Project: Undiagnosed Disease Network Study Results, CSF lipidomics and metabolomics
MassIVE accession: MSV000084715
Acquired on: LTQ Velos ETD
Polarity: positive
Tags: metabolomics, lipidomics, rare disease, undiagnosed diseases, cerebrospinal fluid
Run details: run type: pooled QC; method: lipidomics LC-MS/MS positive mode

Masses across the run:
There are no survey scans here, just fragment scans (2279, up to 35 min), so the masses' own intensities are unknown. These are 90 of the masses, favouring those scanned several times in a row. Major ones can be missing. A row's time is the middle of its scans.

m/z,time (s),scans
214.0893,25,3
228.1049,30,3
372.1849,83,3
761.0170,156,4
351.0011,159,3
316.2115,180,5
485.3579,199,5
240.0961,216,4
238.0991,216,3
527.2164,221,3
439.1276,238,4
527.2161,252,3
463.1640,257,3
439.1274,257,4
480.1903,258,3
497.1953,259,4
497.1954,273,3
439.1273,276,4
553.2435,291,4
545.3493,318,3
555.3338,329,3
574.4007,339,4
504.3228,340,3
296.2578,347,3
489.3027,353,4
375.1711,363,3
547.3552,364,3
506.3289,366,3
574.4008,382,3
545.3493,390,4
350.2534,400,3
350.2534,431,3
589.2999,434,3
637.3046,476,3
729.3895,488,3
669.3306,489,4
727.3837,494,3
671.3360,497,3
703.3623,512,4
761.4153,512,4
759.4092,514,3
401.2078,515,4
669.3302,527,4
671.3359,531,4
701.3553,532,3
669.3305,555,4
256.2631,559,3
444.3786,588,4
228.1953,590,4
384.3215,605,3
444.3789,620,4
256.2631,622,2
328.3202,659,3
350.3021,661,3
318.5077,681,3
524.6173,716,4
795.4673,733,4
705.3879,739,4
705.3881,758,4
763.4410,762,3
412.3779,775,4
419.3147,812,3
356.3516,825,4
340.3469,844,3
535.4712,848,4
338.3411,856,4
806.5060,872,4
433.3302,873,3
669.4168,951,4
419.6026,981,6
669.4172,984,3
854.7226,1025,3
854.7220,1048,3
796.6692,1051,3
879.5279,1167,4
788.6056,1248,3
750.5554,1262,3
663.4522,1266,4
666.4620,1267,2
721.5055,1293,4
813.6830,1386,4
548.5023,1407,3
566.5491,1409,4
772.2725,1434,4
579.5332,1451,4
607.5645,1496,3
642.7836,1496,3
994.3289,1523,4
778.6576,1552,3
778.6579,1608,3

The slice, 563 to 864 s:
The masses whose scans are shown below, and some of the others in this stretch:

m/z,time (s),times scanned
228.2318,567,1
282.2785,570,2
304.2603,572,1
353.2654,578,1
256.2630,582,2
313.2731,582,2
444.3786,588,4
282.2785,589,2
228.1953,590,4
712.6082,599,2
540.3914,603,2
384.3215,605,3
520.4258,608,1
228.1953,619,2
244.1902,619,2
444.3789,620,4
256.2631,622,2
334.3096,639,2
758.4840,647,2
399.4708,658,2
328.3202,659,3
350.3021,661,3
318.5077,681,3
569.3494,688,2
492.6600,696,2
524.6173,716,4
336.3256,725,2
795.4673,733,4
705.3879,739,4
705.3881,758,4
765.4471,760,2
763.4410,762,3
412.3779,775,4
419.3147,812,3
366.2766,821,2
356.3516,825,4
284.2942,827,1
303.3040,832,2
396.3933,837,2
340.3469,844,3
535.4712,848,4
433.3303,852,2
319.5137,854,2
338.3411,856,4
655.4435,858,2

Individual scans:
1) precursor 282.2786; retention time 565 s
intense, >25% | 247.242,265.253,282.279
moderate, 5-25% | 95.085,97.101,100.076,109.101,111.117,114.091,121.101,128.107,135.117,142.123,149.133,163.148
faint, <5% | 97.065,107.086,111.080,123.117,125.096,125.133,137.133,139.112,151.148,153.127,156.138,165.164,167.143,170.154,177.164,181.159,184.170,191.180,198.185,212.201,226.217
C18H35NO, seen as [M+H]+: FA 18:1 amide.
Annotated peaks: 95.085 C7H11+ (loss of C11H25NO) | 97.065 C6H9O+ (loss of C12H27N) | 97.101 C7H13+ (loss of C11H23NO) | 100.076 C5H10NO+ (loss of C13H26) | 107.086 C8H11+ | 109.101 C8H13+ (loss of C10H23NO) | 111.080 C7H11O+ (loss of C11H25N) | 111.117 C8H15+ (loss of C10H21NO) | 114.091 C6H12NO+ (loss of C12H24) | 121.101 C9H13+ | 123.117 C9H15+ (loss of C9H21NO) | 125.096 C8H13O+ (loss of C10H23N) | 125.133 C9H17+ (loss of C9H19NO) | 128.107 C7H14NO+ (loss of C11H22) | 135.117 C10H15+ | 137.133 C10H17+ (loss of C8H19NO) | 139.112 C9H15O+ (loss of C9H21N) | 142.123 C8H16NO+ (loss of C10H20) | 149.133 C11H17+ | 151.148 C11H19+ (loss of C7H17NO) | 153.127 C10H17O+ (loss of C8H19N) | 156.138 C9H18NO+ (loss of C9H18) | 165.164 C12H21+ (loss of C6H15NO) | 167.143 C11H19O+ (loss of C7H17N) | 170.154 C10H20NO+ (loss of C8H16) | 181.159 C12H21O+ (loss of C6H15N) | 184.170 C11H22NO+ (loss of C7H14) | 198.185 C12H24NO+ (loss of C6H12) | 212.201 C13H26NO+ (loss of C5H10) | 226.217 C14H28NO+ (loss of C4H8) | 247.242 C18H31+ (loss of H2O + NH3) | 265.253 C18H33O+ (loss of NH3) | 282.279 C18H36NO+ (precursor)

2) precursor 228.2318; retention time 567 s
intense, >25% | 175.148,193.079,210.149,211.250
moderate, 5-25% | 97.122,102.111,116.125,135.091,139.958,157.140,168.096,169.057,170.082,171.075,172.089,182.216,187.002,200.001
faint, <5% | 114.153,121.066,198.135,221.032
Ion formula probably C14H30NO+. This scan alone may not settle the call. Much of the strong signal is not assigned to this ion.

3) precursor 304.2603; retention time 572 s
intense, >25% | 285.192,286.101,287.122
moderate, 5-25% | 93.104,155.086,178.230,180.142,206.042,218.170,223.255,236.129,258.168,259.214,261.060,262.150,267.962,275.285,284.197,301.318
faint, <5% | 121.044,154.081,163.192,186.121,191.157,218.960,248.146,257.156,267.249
Appears at about the same time as scan 1, and together they fit one molecule, C18H35NO, as [M+H]+ there and [M+Na]+ here. That would make the ion C18H35NNaO+.

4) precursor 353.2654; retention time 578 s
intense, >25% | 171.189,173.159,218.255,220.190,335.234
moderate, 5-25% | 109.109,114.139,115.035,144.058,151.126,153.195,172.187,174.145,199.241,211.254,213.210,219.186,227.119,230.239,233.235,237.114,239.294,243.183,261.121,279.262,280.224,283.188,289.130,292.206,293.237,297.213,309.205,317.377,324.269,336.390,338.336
Ion formula probably C19H38NaO4+. This ion alone may not settle the call.

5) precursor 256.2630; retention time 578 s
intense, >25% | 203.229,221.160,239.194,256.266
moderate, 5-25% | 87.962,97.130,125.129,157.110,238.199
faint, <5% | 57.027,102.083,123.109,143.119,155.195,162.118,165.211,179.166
Ion formula probably C16H34NO+. This scan alone may not settle the call. Much of the strong signal is not assigned to this ion.

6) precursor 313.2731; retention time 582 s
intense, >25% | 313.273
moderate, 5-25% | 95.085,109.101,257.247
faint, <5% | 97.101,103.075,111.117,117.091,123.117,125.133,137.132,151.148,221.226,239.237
A weak lead: MG 16:0, C19H38O4, [M+H-H2O]+. Confidence 0.58.
Annotated peaks: 95.085 C7H11+ | 97.101 C7H13+ | 103.075 C5H11O2+ | 109.101 C8H13+ | 111.117 C8H15+ | 117.091 C6H13O2+ (loss of C13H24O) | 123.117 C9H15+ (loss of C10H22O3) | 125.133 C9H17+ (loss of C10H20O3) | 137.132 C10H17+ (loss of C9H20O3) | 151.148 C11H19+ (loss of C8H18O3) | 221.226 C16H29+ (loss of C3H8O3) | 239.237 C16H31O+ (loss of C3H6O2) | 257.247 C16H33O2+ (loss of C3H4O) | 313.273 C19H37O3+ (precursor)

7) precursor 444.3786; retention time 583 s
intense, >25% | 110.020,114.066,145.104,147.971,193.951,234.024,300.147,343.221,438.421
Ion formula probably C24H50N3O4+. This scan alone may not settle the call.

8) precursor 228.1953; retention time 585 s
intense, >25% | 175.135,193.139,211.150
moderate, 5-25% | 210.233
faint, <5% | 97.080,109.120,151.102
Ion formula probably C13H26NO2+. This scan alone may not settle the call. Much of the strong signal is not assigned to this ion.

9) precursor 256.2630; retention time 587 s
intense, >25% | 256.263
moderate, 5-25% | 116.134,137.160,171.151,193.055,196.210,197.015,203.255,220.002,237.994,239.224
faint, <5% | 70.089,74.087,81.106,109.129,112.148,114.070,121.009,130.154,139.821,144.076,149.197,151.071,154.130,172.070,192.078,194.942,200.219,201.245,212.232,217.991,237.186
Ion formula probably C16H34NO+. This scan alone may not settle the call.

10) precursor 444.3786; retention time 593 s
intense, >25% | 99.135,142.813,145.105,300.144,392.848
Ion formula probably C24H50N3O4+. This scan alone may not settle the call.

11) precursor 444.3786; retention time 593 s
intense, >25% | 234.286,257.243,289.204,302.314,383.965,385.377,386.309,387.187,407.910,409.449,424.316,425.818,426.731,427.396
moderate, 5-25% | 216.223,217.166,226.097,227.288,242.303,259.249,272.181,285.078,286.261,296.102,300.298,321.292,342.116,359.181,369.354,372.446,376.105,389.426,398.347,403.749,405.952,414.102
Ion formula probably C24H50N3O4+. This scan alone may not settle the call.

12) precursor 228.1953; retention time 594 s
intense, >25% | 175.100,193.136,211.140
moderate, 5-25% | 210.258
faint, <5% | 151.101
Ion formula probably C13H26NO2+. This scan alone may not settle the call. Much of the strong signal is not assigned to this ion.

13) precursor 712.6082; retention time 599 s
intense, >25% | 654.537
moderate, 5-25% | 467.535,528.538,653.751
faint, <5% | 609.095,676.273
Formula candidates: C42H82NO7+ 0.36. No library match.

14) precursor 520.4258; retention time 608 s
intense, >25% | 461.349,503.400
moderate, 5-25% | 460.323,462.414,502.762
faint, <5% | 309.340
Losses from the precursor: NH3 to 503.400. Formula candidates: C34H54N3O+ 0.73. The first would be C34H53N3O as [M+H]+. Under C34H54N3O+: assigned product ions: 503.400 C34H51N2O+, 462.414 C33H52N+, 461.349 C31H45N2O+. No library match.

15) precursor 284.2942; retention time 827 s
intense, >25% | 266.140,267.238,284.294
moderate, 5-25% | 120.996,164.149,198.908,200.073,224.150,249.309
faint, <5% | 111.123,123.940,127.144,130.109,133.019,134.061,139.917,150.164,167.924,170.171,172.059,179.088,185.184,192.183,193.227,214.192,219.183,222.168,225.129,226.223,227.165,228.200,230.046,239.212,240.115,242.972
Ion formula probably C18H38NO+.

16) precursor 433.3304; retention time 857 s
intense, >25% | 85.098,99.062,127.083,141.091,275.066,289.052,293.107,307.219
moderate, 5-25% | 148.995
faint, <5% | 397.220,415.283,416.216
Ion formula probably C27H45O4+. This scan alone may not settle the call. Much of the strong signal is not assigned to this ion.

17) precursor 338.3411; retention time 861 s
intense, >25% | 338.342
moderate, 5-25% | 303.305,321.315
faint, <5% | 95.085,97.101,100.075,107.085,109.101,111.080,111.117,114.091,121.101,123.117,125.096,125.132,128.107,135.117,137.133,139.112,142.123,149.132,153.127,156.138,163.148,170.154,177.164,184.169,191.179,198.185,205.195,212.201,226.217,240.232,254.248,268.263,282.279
A weak lead: FA 22:1 amide, C22H43NO, [M+H]+. Confidence 0.60.
Annotated peaks: 95.085 C7H11+ | 97.101 C7H13+ | 100.075 C5H10NO+ | 107.085 C8H11+ | 109.101 C8H13+ | 111.080 C7H11O+ | 111.117 C8H15+ | 114.091 C6H12NO+ | 121.101 C9H13+ | 123.117 C9H15+ | 125.096 C8H13O+ | 125.132 C9H17+ | 128.107 C7H14NO+ | 135.117 C10H15+ | 137.133 C10H17+ | 139.112 C9H15O+ (loss of C13H29N) | 142.123 C8H16NO+ (loss of C14H28) | 149.132 C11H17+ | 153.127 C10H17O+ (loss of C12H27N) | 156.138 C9H18NO+ (loss of C13H26) | 163.148 C12H19+ | 170.154 C10H20NO+ (loss of C12H24) | 177.164 C13H21+ | 184.169 C11H22NO+ (loss of C11H22) | 198.185 C12H24NO+ (loss of C10H20) | 212.201 C13H26NO+ (loss of C9H18) | 226.217 C14H28NO+ (loss of C8H16) | 240.232 C15H30NO+ (loss of C7H14) | 254.248 C16H32NO+ (loss of C6H12) | 268.263 C17H34NO+ (loss of C5H10) | 282.279 C18H36NO+ (loss of C4H8) | 303.305 C22H39+ (loss of H2O + NH3) | 321.315 C22H41O+ (loss of NH3) | 338.342 C22H44NO+ (precursor)

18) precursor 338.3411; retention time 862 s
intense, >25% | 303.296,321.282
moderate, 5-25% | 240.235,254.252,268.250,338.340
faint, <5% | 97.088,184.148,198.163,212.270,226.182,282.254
Ion formula probably C22H44NO+. This scan alone may not settle the call. Much of the strong signal is not assigned to this ion.

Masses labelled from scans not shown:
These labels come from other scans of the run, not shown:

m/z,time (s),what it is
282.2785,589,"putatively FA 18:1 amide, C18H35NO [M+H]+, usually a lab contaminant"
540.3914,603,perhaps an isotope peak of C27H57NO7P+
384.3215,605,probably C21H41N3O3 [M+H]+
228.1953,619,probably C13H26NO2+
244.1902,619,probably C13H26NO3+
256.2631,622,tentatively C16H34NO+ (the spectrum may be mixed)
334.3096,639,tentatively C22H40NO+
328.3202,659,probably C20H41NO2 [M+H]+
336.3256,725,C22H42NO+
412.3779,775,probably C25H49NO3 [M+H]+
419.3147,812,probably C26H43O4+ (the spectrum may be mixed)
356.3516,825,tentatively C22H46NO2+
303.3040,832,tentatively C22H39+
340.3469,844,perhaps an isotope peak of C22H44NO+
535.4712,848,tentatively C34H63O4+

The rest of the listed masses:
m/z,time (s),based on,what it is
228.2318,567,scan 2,tentatively C14H30NO+ (the spectrum may be mixed)
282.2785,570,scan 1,"putatively FA 18:1 amide, C18H35NO [M+H]+, usually a lab contaminant"
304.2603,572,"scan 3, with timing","probably [M+Na]+ of the molecule that gives 282.2785 (putatively FA 18:1 amide), usually a lab contaminant"
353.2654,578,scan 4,tentatively C19H38NaO4+
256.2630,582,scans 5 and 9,tentatively C16H34NO+ (the spectrum may be mixed)
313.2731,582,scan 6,"tentatively MG 16:0, C19H38O4 [M+H-H2O]+"
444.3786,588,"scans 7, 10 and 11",tentatively C24H50N3O4+
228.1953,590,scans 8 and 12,tentatively C13H26NO2+ (the spectrum may be mixed)
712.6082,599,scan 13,unassigned
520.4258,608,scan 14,unassigned
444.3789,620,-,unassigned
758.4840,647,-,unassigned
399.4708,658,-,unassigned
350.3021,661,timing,probably [M+Na]+ of the molecule that gives 328.3202 (C20H41NO2)
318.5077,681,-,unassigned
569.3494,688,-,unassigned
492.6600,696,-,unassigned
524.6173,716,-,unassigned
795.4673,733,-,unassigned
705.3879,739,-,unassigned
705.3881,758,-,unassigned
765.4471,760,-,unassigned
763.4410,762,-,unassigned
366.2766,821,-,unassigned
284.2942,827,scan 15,tentatively C18H38NO+
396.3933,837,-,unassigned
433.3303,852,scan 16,tentatively C27H45O4+ (the spectrum may be mixed)
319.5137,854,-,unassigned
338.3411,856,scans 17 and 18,"tentatively FA 22:1 amide, C22H43NO [M+H]+, usually a lab contaminant"
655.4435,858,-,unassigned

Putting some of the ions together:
- At 570 s, 2 masses probably come from one molecule, putatively FA 18:1 amide (C18H35NO), usually a lab contaminant: 282.2785 [M+H]+ and 304.2603 [M+Na]+.
- At 659 s, 2 masses probably come from one molecule, C20H41NO2: 328.3202 [M+H]+ and 350.3021 [M+Na]+.